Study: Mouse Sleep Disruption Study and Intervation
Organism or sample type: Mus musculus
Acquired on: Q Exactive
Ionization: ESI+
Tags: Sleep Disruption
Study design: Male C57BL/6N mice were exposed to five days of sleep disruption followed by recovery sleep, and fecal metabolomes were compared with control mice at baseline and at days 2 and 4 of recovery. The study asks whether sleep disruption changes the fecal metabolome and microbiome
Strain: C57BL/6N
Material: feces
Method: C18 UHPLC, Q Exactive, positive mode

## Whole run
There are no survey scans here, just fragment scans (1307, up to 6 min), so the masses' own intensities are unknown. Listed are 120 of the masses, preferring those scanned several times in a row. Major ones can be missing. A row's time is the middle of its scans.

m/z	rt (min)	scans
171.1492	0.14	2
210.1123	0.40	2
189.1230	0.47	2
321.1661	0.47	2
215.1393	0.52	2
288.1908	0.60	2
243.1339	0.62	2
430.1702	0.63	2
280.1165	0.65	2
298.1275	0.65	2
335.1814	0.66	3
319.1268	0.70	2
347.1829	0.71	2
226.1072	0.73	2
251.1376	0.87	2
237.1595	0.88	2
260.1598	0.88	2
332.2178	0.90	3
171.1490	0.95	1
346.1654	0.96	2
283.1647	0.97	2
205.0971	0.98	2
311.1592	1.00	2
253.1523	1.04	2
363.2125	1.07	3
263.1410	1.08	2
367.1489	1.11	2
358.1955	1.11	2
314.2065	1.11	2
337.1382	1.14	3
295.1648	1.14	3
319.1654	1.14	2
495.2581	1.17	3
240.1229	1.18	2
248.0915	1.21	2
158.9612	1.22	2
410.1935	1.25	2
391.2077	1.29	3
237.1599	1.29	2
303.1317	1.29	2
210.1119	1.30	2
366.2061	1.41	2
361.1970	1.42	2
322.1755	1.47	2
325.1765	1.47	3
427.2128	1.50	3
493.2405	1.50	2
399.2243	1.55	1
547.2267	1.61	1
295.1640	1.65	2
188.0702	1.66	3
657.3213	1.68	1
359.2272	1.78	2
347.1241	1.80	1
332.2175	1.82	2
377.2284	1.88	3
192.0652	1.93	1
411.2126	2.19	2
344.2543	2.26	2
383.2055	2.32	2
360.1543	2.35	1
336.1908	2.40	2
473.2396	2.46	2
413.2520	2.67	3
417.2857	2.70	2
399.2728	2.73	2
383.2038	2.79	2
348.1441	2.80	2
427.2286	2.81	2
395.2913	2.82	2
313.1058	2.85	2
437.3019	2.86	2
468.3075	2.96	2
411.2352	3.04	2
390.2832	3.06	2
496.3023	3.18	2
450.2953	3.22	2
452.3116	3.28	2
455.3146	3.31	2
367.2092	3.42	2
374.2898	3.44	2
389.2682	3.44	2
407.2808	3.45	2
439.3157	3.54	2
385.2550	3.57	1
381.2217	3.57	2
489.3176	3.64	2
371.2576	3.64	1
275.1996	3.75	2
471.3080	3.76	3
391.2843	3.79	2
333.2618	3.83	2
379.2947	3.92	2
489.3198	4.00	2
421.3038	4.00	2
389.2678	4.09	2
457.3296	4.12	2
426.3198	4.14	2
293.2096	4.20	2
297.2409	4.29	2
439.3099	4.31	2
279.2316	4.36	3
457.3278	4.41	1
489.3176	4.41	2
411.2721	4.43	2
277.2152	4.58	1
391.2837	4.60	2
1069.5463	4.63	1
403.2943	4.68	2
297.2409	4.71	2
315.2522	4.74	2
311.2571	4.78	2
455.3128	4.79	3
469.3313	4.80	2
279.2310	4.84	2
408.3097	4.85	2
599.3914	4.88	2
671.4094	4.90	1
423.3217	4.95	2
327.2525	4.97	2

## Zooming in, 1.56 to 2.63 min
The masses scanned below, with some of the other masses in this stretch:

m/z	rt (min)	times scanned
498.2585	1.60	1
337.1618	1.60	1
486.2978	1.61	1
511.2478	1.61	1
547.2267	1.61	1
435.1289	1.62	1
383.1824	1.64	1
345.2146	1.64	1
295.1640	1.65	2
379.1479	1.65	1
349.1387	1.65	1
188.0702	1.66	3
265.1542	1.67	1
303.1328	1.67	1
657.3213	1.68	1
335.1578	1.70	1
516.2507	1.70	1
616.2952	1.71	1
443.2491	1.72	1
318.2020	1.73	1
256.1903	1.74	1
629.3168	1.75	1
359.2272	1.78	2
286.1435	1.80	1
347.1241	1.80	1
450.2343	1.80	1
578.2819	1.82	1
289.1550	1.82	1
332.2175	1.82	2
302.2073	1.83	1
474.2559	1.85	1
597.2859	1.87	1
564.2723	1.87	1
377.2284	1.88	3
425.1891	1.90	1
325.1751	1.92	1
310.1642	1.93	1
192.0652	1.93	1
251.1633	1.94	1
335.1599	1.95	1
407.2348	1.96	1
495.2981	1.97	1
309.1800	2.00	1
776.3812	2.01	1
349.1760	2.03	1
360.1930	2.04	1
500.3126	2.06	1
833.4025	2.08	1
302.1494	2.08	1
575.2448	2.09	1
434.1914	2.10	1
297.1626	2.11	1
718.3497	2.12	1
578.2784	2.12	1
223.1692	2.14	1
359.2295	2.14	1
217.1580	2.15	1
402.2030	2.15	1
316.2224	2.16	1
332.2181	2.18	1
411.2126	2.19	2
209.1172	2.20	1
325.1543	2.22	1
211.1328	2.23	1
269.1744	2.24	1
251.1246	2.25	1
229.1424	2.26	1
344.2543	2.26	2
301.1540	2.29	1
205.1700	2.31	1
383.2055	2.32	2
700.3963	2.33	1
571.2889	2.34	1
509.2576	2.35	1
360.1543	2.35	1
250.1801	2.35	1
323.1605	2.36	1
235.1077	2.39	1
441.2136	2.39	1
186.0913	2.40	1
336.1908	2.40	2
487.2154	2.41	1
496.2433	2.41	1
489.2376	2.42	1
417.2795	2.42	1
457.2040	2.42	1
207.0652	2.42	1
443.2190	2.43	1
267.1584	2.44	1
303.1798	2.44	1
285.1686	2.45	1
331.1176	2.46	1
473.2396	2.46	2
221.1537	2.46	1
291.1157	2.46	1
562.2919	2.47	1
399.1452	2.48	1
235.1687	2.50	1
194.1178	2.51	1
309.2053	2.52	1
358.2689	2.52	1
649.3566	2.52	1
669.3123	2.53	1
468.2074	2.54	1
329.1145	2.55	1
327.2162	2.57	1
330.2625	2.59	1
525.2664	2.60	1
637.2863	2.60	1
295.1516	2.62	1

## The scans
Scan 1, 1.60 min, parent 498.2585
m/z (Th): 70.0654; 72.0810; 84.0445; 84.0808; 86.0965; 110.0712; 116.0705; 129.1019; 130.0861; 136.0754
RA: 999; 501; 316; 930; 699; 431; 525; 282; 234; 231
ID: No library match. No formula scored well. Low-mass fragments fit 116.0705 C5H10NO2+, 86.0965 C5H12N+, 84.0808 C5H10N+, 84.0445 C4H6NO+, 72.0810 C4H10N+, 70.0654 C4H8N+.

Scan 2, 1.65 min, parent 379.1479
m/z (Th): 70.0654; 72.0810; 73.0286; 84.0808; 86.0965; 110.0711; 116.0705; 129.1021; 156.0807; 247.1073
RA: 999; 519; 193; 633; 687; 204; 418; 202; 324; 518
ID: Best ion formula, uncertain: C18H23N2O7+. Another ion of the same compound would help confirm this.
Peak formulas, by exact mass: 70.0654 = C4H8N+; 72.0810 = C4H10N+; 73.0286 = C3H5O2+; 84.0808 = C5H10N+; 86.0965 = C5H12N+; 116.0705 = C5H10NO2+; 129.1021 = C6H13N2O+; 156.0807 = C11H10N+; 247.1073 = C13H15N2O3+

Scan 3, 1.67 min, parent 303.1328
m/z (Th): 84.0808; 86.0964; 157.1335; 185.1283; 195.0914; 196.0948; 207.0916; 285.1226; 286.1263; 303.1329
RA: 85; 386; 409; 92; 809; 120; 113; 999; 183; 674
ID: Tentatively Aspergillspin B, OCC(O)C(O)CC(O)c1nccc2c1[nH]c1ccccc12 (C16H18N2O4, [M+H]+).
Peak formulas, by exact mass: 84.0808 = C5H10N+; 86.0964 = C5H12N+; 195.0914 = C13H11N2+; 207.0916 = C14H11N2+; 285.1226 = C16H17N2O3+ (loss of H2O); 303.1329 = C16H19N2O4+ precursor
Structure candidates for C16H18N2O4 [M+H]+, most likely first: Aspergillspin B, OCC(O)C(O)CC(O)c1nccc2c1[nH]c1ccccc12, p=0.62; something else, p=0.38

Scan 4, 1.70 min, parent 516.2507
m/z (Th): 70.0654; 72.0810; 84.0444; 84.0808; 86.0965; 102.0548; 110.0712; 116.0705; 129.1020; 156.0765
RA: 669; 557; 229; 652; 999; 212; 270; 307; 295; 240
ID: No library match. No formula scored well. Low-mass fragments fit 116.0705 C5H10NO2+, 102.0548 C4H8NO2+, 86.0965 C5H12N+, 84.0808 C5H10N+, 84.0444 C4H6NO+, 72.0810 C4H10N+, 70.0654 C4H8N+.

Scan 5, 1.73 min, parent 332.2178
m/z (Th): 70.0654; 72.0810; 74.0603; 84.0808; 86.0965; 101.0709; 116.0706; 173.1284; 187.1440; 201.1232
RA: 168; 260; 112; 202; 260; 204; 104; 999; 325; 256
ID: Likely formula C15H29N3O5 ([M+H]+, ion C15H30N3O5+).
Peak formulas, by exact mass: 70.0654 = C4H8N+; 72.0810 = C4H10N+; 74.0603 = C3H8NO+; 84.0808 = C5H10N+; 86.0965 = C5H12N+; 101.0709 = C4H9N2O+; 116.0706 = C5H10NO2+; 173.1284 = C8H17N2O2+; 187.1440 = C9H19N2O2+; 201.1232 = C9H17N2O3+
Structure candidates for C15H29N3O5 [M+H]+, most likely first: Thr-Val-Leu, CC(C)CC(NC(=O)C(NC(=O)C(N)C(C)O)C(C)C)C(=O)O, p=0.20; Thr-Val-Ile, CCC(C)C(NC(=O)C(NC(=O)C(N)C(C)O)C(C)C)C(=O)O, p=0.14; something else, p=0.66

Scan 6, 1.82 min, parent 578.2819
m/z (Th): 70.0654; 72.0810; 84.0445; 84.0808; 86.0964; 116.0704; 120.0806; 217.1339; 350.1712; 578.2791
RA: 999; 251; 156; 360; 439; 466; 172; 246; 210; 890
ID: Likely formula C25H41N5O9 ([M+Na]+, ion C25H41N5NaO9+).
Peak formulas, by exact mass: 70.0654 = C4H8N+; 72.0810 = C4H10N+; 84.0445 = C4H6NO+; 84.0808 = C5H10N+; 86.0964 = C5H12N+; 116.0704 = C5H10NO2+; 217.1339 = C13H17N2O+; 578.2791 = C25H41N5NaO9+ precursor

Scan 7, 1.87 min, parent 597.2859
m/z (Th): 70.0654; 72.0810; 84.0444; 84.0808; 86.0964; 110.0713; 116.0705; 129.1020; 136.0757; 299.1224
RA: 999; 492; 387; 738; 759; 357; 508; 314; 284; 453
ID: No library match. No formula scored well. Low-mass fragments fit 116.0705 C5H10NO2+, 86.0964 C5H12N+, 84.0808 C5H10N+, 84.0444 C4H6NO+, 72.0810 C4H10N+, 70.0654 C4H8N+.

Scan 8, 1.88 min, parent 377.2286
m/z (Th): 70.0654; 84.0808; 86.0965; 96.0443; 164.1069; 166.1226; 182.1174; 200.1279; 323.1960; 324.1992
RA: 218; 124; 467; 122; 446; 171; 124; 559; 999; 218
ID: Likely formula C17H32N2O7 ([M+H]+, ion C17H33N2O7+).
Peak formulas, by exact mass: 70.0654 = C4H8N+; 84.0808 = C5H10N+; 86.0965 = C5H12N+; 96.0443 = C5H6NO+; 164.1069 = C10H14NO+; 166.1226 = C10H16NO+; 182.1174 = C10H16NO2+; 200.1279 = C10H18NO3+; 323.1960 = C17H27N2O4+ (loss of 3 H2O)

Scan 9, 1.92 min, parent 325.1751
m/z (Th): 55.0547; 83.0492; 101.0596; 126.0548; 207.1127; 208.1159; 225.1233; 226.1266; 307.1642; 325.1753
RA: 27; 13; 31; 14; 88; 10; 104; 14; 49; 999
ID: Composition C16H25N2O5+; not identified further. A better scan would help confirm this.
Peak formulas, by exact mass: 55.0547 = C4H7+; 83.0492 = C5H7O+; 101.0596 = C5H9O2+; 126.0548 = C6H8NO2+; 207.1127 = C11H15N2O2+; 225.1233 = C11H17N2O3+; 307.1642 = C16H23N2O4+ (loss of H2O); 325.1753 = C16H25N2O5+ precursor

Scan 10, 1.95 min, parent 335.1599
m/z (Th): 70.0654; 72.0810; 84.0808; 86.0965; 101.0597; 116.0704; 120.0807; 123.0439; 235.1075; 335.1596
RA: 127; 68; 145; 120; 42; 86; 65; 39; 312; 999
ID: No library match. Tentative formulas, best first: C17H23N2O5+, score 0.90. Top candidate: [M+H]+ of C17H22N2O5. If C17H23N2O5+: peaks explained: 235.1075 C12H15N2O3+, 123.0439 C7H7O2+, 116.0704 C5H10NO2+, 101.0597 C5H9O2+, 86.0965 C5H12N+, 84.0808 C5H10N+, 72.0810 C4H10N+, 70.0654 C4H8N+.

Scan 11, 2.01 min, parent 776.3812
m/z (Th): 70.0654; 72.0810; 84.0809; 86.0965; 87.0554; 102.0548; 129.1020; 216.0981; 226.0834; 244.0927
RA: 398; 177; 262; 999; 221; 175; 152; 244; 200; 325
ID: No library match. No formula scored well. Low-mass fragments fit 102.0548 C4H8NO2+, 87.0554 C3H7N2O+, 86.0965 C5H12N+, 84.0809 C5H10N+, 72.0810 C4H10N+, 70.0654 C4H8N+.

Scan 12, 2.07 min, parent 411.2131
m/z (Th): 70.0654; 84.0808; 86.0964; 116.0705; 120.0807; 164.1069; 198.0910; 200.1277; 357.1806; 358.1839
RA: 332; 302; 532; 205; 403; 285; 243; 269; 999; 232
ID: Likely formula C20H30N2O7 ([M+H]+, ion C20H31N2O7+). A better scan would help confirm this.
Peak formulas, by exact mass: 70.0654 = C4H8N+; 84.0808 = C5H10N+; 86.0964 = C5H12N+; 116.0705 = C5H10NO2+; 164.1069 = C10H14NO+; 198.0910 = C13H12NO+; 200.1277 = C10H18NO3+; 357.1806 = C20H25N2O4+ (loss of 3 H2O)

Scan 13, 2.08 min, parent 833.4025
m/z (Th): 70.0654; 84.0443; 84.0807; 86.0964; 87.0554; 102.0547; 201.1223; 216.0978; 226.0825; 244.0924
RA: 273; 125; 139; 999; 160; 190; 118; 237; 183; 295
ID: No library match. No formula scored well. Low-mass fragments fit 102.0547 C4H8NO2+, 87.0554 C3H7N2O+, 86.0964 C5H12N+, 84.0807 C5H10N+, 84.0443 C4H6NO+, 70.0654 C4H8N+.

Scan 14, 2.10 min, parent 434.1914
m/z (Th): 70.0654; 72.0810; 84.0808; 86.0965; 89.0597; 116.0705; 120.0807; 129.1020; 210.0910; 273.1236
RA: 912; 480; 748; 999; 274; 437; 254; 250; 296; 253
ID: Best ion formula, uncertain: C21H28N3O7+.
Peak formulas, by exact mass: 70.0654 = C4H8N+; 72.0810 = C4H10N+; 84.0808 = C5H10N+; 86.0965 = C5H12N+; 89.0597 = C4H9O2+; 116.0705 = C5H10NO2+; 129.1020 = C6H13N2O+; 210.0910 = C14H12NO+; 273.1236 = C15H17N2O3+

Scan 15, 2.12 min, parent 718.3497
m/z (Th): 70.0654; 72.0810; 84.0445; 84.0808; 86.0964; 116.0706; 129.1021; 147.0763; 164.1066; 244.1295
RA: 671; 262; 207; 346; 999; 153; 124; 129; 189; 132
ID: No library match. No formula scored well. Low-mass fragments fit 116.0706 C5H10NO2+, 86.0964 C5H12N+, 84.0808 C5H10N+, 84.0445 C4H6NO+, 72.0810 C4H10N+, 70.0654 C4H8N+.

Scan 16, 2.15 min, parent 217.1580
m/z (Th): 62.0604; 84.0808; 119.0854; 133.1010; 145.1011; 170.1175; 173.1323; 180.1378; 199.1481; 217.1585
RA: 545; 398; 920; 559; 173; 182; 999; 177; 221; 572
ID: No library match. No formula scored well. Mass differences fit H2O to 199.1481. Low-mass fragments fit 173.1323 C13H17+, 145.1011 C11H13+, 133.1010 C10H13+, 119.0854 C9H11+.

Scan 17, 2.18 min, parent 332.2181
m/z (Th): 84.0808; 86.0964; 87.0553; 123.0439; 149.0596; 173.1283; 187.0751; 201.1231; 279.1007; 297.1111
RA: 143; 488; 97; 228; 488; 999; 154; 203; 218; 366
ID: [M+H]+ of C15H29N3O5; a weak lead is Ser-Ile-Ile, CCC(C)C(NC(=O)C(NC(=O)C(N)CO)C(C)CC)C(=O)O or something close to it.
Peak formulas, by exact mass: 84.0808 = C5H10N+; 86.0964 = C5H12N+; 87.0553 = C3H7N2O+; 123.0439 = C7H7O2+; 149.0596 = C9H9O2+; 173.1283 = C8H17N2O2+; 201.1231 = C9H17N2O3+
Structure candidates for C15H29N3O5 [M+H]+, most likely first: Ser-Ile-Ile, CCC(C)C(NC(=O)C(NC(=O)C(N)CO)C(C)CC)C(=O)O, p=0.09; Ser-Leu-Leu, CC(C)CC(NC(=O)C(CC(C)C)NC(=O)C(N)CO)C(=O)O, p=0.04; Ser-Ile-Leu, CCC(C)C(NC(=O)C(N)CO)C(=O)NC(CC(C)C)C(=O)O, p=0.03; something else, p=0.84

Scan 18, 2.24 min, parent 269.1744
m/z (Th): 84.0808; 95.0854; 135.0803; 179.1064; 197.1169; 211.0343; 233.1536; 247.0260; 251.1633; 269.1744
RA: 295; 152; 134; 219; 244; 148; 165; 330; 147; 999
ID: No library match. No formula scored well. Mass differences fit H2O to 251.1633, 2 H2O to 233.1536. Low-mass fragments fit 95.0854 C7H11+, 84.0808 C5H10N+.

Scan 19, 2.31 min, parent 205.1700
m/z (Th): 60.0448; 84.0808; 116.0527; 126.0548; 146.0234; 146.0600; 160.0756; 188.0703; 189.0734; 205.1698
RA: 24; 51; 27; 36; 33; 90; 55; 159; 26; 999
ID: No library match. No formula scored well. Low-mass fragments fit 84.0808 C5H10N+.

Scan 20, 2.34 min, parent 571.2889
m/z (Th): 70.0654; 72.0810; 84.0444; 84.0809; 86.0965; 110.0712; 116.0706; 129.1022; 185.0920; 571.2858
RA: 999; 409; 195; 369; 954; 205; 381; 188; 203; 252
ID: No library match. No formula scored well. Low-mass fragments fit 116.0706 C5H10NO2+, 86.0965 C5H12N+, 84.0809 C5H10N+, 84.0444 C4H6NO+, 72.0810 C4H10N+, 70.0654 C4H8N+.

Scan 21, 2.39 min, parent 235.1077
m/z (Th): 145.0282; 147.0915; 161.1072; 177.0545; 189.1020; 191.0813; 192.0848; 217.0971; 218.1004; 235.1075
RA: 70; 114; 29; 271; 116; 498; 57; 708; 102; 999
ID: Tentatively 4-(2-hydroxyethyl)-6,7-dimethyl-1H-quinoxaline-2,3-dione, Cc1cc2[nH]c(=O)c(=O)n(CCO)c2cc1C (C12H14N2O3, [M+H]+).
Peak formulas, by exact mass: 145.0282 = C9H5O2+ (loss of C3H10N2O); 147.0915 = C9H11N2+ (loss of C3H4O3); 161.1072 = C10H13N2+ (loss of C2H2O3); 177.0545 = C10H9O3+ (loss of C2H6N2); 189.1020 = C11H13N2O+ (loss of CH2O2); 191.0813 = C10H11N2O2+ (loss of C2H4O); 217.0971 = C12H13N2O2+ (loss of H2O); 235.1075 = C12H15N2O3+ precursor
Structure candidates for C12H14N2O3 [M+H]+, most likely first: 4-(2-hydroxyethyl)-6,7-dimethyl-1H-quinoxaline-2,3-dione, Cc1cc2[nH]c(=O)c(=O)n(CCO)c2cc1C, p=0.60; 6-methyl-4-morpholin-4-yl-1H-furo[3,4-c]pyridin-3-one, Cc1cc2c(c(N3CCOCC3)n1)C(=O)OC2, p=0.06; something else, p=0.34

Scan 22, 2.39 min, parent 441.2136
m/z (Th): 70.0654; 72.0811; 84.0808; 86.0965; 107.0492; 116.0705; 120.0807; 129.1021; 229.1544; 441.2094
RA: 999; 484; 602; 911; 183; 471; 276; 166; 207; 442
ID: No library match. No formula scored well. Low-mass fragments fit 116.0705 C5H10NO2+, 86.0965 C5H12N+, 84.0808 C5H10N+, 72.0811 C4H10N+, 70.0654 C4H8N+.

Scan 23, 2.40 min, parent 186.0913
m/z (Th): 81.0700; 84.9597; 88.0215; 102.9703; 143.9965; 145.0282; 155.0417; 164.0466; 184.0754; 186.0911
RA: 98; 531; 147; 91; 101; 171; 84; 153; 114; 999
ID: Best ion formula, uncertain: C12H12NO+. The call may need more than this one scan.

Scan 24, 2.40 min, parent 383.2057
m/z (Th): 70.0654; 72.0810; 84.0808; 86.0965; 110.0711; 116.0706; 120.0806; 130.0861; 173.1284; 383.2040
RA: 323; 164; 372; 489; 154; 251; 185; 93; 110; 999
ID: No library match. Tentative formulas, best first: C21H27N4O3+, score 0.15. Low-mass fragments fit 116.0706 C5H10NO2+, 86.0965 C5H12N+, 84.0808 C5H10N+, 72.0810 C4H10N+, 70.0654 C4H8N+.

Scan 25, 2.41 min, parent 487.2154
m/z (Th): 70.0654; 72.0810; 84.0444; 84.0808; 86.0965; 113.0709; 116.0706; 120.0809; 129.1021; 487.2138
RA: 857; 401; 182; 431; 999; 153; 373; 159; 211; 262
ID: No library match. No formula scored well. Low-mass fragments fit 116.0706 C5H10NO2+, 113.0709 C5H9N2O+, 86.0965 C5H12N+, 84.0808 C5H10N+, 84.0444 C4H6NO+, 72.0810 C4H10N+, 70.0654 C4H8N+.

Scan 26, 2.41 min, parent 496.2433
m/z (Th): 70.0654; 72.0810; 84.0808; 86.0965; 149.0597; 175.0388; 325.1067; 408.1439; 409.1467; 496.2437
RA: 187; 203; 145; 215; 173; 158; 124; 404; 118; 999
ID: Best ion formula, uncertain: C27H34N3O6+.
Peak formulas, by exact mass: 70.0654 = C4H8N+; 72.0810 = C4H10N+; 84.0808 = C5H10N+; 86.0965 = C5H12N+; 149.0597 = C9H9O2+; 175.0388 = C10H7O3+; 325.1067 = C19H17O5+; 408.1439 = C23H22NO6+ (loss of C4H12N2); 496.2437 = C27H34N3O6+ precursor
Structure candidates for C27H33N3O6 [M+H]+, most likely first: COc1c2ccc(c1OC)Oc1cc(ccc1O)C=CC(=O)NCCCNCCCCNC(=O)C=C2, p=0.09; COc1cc2cc(OC)c1C=CC(=O)NCCCCNCCCNC(=O)C=Cc1ccc(O)c(c1)O2, p=0.05; COc1cc2ccc1Oc1cc(cc(OC)c1O)C=CC(=O)NCCCCNCCCNC(=O)C=C2 (in silico), p=0.04; something else, p=0.82

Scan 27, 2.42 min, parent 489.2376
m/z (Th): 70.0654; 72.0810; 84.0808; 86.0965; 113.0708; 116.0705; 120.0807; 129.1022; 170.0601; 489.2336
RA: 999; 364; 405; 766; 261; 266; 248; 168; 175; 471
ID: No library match. Tentative formulas, best first: C21H37N4O7S+, score 0.14. Low-mass fragments fit 116.0705 C5H10NO2+, 113.0708 C5H9N2O+, 86.0965 C5H12N+, 84.0808 C5H10N+, 72.0810 C4H10N+, 70.0654 C4H8N+.

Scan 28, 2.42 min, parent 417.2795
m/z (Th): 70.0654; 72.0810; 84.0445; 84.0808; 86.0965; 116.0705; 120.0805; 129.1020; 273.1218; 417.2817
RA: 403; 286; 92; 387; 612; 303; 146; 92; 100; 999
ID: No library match. No formula scored well. Low-mass fragments fit 116.0705 C5H10NO2+, 86.0965 C5H12N+, 84.0808 C5H10N+, 84.0445 C4H6NO+, 72.0810 C4H10N+, 70.0654 C4H8N+.

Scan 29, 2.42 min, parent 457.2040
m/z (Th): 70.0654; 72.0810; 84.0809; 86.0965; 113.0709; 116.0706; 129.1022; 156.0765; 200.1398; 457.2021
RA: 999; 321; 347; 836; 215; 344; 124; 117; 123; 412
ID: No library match. Tentative formulas, best first: C18H29N6O8+, score 0.15. Low-mass fragments fit 116.0706 C5H10NO2+, 113.0709 C5H9N2O+, 86.0965 C5H12N+, 84.0809 C5H10N+, 72.0810 C4H10N+, 70.0654 C4H8N+.

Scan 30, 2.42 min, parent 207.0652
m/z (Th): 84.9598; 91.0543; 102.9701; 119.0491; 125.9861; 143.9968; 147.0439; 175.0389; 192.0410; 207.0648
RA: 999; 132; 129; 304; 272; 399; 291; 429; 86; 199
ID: Tentatively Sinapic acid, COc1cc(C=CC(=O)O)cc(OC)c1O (C11H12O5, [M+H-H2O]+). Much of the strong signal is not assigned to this ion.

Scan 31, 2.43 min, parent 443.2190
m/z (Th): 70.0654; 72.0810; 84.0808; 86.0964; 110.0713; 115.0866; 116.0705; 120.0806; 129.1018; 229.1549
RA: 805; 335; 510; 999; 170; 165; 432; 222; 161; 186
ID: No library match. No formula scored well. Low-mass fragments fit 116.0705 C5H10NO2+, 115.0866 C5H11N2O+, 86.0964 C5H12N+, 84.0808 C5H10N+, 72.0810 C4H10N+, 70.0654 C4H8N+.

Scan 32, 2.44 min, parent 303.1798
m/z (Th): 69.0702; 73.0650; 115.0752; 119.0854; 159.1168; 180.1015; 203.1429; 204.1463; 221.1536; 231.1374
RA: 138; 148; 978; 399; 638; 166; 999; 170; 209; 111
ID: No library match. No formula scored well. Low-mass fragments fit 159.1168 C12H15+, 119.0854 C9H11+, 69.0702 C5H9+.

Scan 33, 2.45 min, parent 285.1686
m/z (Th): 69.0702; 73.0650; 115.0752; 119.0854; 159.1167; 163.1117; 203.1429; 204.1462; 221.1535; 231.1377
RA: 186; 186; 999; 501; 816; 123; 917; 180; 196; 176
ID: Likely formula C15H24O5 ([M+H]+, ion C15H25O5+).
Peak formulas, by exact mass: 69.0702 = C5H9+; 73.0650 = C4H9O+; 115.0752 = C6H11O2+; 119.0854 = C9H11+; 159.1167 = C12H15+; 163.1117 = C11H15O+; 203.1429 = C14H19O+; 221.1535 = C14H21O2+ (loss of CH2O2 + H2O); 231.1377 = C15H19O2+ (loss of 3 H2O)

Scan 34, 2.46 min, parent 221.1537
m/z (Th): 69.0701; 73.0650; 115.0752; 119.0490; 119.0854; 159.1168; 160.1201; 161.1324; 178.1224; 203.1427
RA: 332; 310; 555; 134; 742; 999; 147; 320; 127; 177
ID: Likely formula C14H20O2 ([M+H]+, ion C14H21O2+).
Peak formulas, by exact mass: 69.0701 = C5H9+; 73.0650 = C4H9O+; 115.0752 = C6H11O2+; 119.0490 = C8H7O+; 119.0854 = C9H11+; 159.1168 = C12H15+ (loss of C2H6O2); 161.1324 = C12H17+ (loss of C2H4O2); 203.1427 = C14H19O+ (loss of H2O)

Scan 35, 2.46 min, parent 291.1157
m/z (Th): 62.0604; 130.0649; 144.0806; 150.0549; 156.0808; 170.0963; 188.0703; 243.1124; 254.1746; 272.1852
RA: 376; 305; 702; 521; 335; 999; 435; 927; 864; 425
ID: Reads as calcium adduct ion (CaC9H23N4O2S+).

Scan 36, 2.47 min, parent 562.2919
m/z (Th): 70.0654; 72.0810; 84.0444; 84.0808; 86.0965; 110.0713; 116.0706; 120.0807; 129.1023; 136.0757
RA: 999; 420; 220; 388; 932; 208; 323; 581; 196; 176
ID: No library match. Tentative formulas, best first: C30H45NO7P+, score 0.20. Low-mass fragments fit 116.0706 C5H10NO2+, 86.0965 C5H12N+, 84.0808 C5H10N+, 84.0444 C4H6NO+, 72.0810 C4H10N+, 70.0654 C4H8N+.

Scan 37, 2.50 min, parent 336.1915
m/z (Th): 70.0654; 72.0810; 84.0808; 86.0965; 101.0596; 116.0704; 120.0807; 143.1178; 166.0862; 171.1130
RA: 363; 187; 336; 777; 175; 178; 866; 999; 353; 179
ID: [M+H]+ of C17H25N3O4; a weak lead is Gly-Leu-Phe, CC(C)CC(NC(=O)CN)C(=O)NC(Cc1ccccc1)C(=O)O or something close to it.
Peak formulas, by exact mass: 70.0654 = C4H8N+; 72.0810 = C4H10N+; 84.0808 = C5H10N+; 86.0965 = C5H12N+; 101.0596 = C5H9O2+; 116.0704 = C5H10NO2+; 143.1178 = C7H15N2O+; 166.0862 = C9H12NO2+; 171.1130 = C8H15N2O2+
Structure candidates for C17H25N3O4 [M+H]+, most likely first: Gly-Leu-Phe, CC(C)CC(NC(=O)CN)C(=O)NC(Cc1ccccc1)C(=O)O, p=0.29; Gly-Phe-Leu, CC(C)CC(NC(=O)C(Cc1ccccc1)NC(=O)CN)C(=O)O, p=0.05; Gly-Phe-Ile, CCC(C)C(NC(=O)C(Cc1ccccc1)NC(=O)CN)C(=O)O, p=0.05; Gly-Ile-Phe, CCC(C)C(NC(=O)CN)C(=O)NC(Cc1ccccc1)C(=O)O, p=0.05; something else, p=0.56

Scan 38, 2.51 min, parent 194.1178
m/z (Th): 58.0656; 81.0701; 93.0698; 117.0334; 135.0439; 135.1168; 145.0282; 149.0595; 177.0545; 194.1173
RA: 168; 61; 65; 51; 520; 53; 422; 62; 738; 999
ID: Best ion formula, uncertain: C11H16NO2+.

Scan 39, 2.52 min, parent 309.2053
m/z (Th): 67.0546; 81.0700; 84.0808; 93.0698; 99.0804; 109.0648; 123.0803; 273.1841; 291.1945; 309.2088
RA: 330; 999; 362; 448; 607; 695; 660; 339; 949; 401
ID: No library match. No formula scored well. Mass differences fit H2O to 291.1945, 2 H2O to 273.1841. Low-mass fragments fit 93.0698 C7H9+, 84.0808 C5H10N+, 81.0700 C6H9+, 67.0546 C5H7+.

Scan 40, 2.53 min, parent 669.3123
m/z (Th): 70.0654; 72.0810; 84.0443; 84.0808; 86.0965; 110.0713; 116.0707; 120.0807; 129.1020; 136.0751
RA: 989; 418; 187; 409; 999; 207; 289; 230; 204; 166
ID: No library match. No formula scored well. Low-mass fragments fit 116.0707 C5H10NO2+, 86.0965 C5H12N+, 84.0808 C5H10N+, 84.0443 C4H6NO+, 72.0810 C4H10N+, 70.0654 C4H8N+.

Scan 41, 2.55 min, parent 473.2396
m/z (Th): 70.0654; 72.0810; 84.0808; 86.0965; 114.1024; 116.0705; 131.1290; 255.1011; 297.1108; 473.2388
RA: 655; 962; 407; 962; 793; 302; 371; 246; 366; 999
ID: Likely formula C24H32N4O6 ([M+H]+, ion C24H33N4O6+). A better scan would help confirm this.
Peak formulas, by exact mass: 70.0654 = C4H8N+; 72.0810 = C4H10N+; 84.0808 = C5H10N+; 86.0965 = C5H12N+; 114.1024 = C5H12N3+; 116.0705 = C5H10NO2+; 131.1290 = C5H15N4+; 255.1011 = C16H15O3+; 297.1108 = C18H17O4+; 473.2388 = C24H33N4O6+ precursor

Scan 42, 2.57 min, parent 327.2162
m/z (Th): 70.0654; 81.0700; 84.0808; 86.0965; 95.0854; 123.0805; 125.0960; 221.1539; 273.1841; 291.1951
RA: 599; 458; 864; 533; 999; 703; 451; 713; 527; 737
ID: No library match. No formula scored well. Mass differences fit 2 H2O to 291.1951, 3 H2O to 273.1841. Low-mass fragments fit 95.0854 C7H11+, 86.0965 C5H12N+, 84.0808 C5H10N+, 81.0700 C6H9+, 70.0654 C4H8N+.

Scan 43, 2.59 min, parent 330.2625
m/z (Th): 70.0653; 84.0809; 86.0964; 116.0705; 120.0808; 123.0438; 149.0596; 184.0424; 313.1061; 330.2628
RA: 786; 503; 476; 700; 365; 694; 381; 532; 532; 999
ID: Best ion formula, uncertain: C18H36NO4+.
Peak formulas, by exact mass: 70.0653 = C4H8N+; 84.0809 = C5H10N+; 86.0964 = C5H12N+; 116.0705 = C5H10NO2+; 123.0438 = C7H7O2+; 149.0596 = C9H9O2+; 330.2628 = C18H36NO4+ precursor

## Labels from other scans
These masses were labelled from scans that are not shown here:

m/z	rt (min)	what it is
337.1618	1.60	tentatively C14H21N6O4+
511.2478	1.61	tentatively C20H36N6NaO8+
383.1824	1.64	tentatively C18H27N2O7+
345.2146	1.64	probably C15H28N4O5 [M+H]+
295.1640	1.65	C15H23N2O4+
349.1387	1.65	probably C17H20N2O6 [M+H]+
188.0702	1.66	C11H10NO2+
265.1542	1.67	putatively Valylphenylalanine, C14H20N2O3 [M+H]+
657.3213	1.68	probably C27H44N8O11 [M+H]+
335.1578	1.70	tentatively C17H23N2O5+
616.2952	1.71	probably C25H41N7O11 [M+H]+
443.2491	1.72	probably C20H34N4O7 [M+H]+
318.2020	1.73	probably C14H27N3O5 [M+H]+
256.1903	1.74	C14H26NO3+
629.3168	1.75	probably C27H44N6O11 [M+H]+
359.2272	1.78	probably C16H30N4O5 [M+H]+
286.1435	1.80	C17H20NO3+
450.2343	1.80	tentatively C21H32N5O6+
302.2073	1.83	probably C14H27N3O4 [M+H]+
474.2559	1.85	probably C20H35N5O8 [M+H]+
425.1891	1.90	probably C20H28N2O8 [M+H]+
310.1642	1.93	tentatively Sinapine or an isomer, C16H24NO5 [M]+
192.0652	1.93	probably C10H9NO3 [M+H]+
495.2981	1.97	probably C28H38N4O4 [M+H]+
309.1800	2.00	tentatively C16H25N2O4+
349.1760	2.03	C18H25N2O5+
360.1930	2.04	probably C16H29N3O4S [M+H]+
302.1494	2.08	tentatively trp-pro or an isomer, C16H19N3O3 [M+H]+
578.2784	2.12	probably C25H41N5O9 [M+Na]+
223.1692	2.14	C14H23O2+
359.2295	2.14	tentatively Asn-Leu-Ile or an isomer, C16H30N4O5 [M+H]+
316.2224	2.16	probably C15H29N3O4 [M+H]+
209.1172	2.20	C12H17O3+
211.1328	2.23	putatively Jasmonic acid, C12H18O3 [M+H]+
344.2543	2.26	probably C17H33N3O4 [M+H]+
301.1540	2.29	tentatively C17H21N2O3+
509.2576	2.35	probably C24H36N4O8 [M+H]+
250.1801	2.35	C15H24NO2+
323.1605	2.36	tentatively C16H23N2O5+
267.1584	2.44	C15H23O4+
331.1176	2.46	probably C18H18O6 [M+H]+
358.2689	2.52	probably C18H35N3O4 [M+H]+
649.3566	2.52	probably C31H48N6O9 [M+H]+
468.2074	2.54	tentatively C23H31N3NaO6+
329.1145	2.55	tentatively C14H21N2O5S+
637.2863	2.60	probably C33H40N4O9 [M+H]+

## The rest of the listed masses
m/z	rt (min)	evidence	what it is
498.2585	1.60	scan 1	unknown
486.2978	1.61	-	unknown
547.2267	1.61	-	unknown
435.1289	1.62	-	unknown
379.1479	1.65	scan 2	tentatively C18H23N2O7+
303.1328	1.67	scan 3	tentatively Aspergillspin B, C16H18N2O4 [M+H]+
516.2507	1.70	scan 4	unknown
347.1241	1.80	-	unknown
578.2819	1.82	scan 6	probably C25H41N5O9 [M+Na]+
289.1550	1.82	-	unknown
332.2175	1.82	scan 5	probably C15H29N3O5 [M+H]+
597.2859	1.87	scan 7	unknown
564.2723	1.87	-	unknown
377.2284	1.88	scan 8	probably C17H32N2O7 [M+H]+
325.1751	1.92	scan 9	probably C16H25N2O5+
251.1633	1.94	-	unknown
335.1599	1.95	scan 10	unknown
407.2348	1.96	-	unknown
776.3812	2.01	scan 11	unknown
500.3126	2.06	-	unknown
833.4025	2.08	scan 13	unknown
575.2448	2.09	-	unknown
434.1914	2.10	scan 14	tentatively C21H28N3O7+
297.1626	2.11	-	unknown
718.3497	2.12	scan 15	unknown
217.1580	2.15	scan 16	unknown
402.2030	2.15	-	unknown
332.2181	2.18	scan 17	tentatively Ser-Ile-Ile or an isomer, C15H29N3O5 [M+H]+
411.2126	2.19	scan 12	probably C20H30N2O7 [M+H]+
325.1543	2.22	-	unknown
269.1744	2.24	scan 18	unknown
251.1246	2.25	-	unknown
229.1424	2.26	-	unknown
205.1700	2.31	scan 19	unknown
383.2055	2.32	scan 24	unknown
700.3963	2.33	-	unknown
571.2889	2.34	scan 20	unknown
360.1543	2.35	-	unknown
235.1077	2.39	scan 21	tentatively 4-(2-hydroxyethyl)-6,7-dimethyl-1H-quinoxaline-2,3-dione, C12H14N2O3 [M+H]+
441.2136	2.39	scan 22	unknown
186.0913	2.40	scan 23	tentatively C12H12NO+
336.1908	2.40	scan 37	tentatively Gly-Leu-Phe or an isomer, C17H25N3O4 [M+H]+
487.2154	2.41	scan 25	unknown
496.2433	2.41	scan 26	tentatively C27H34N3O6+
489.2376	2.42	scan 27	unknown
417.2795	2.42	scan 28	unknown
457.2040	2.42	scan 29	unknown
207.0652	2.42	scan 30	tentatively Sinapic acid, C11H12O5 [M+H-H2O]+ (the spectrum may be mixed)
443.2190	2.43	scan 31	unknown
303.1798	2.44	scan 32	unknown
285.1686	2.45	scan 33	probably C15H24O5 [M+H]+
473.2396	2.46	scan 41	probably C24H32N4O6 [M+H]+
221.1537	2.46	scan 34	probably C14H20O2 [M+H]+
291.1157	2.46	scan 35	probably a calcium adduct ion
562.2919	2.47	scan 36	unknown
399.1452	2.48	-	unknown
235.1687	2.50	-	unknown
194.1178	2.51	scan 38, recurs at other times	tentatively C11H16NO2+ (perhaps background, or a peak's tail)
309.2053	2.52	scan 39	unknown
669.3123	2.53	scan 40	unknown
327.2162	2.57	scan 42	unknown
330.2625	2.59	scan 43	tentatively C18H36NO4+
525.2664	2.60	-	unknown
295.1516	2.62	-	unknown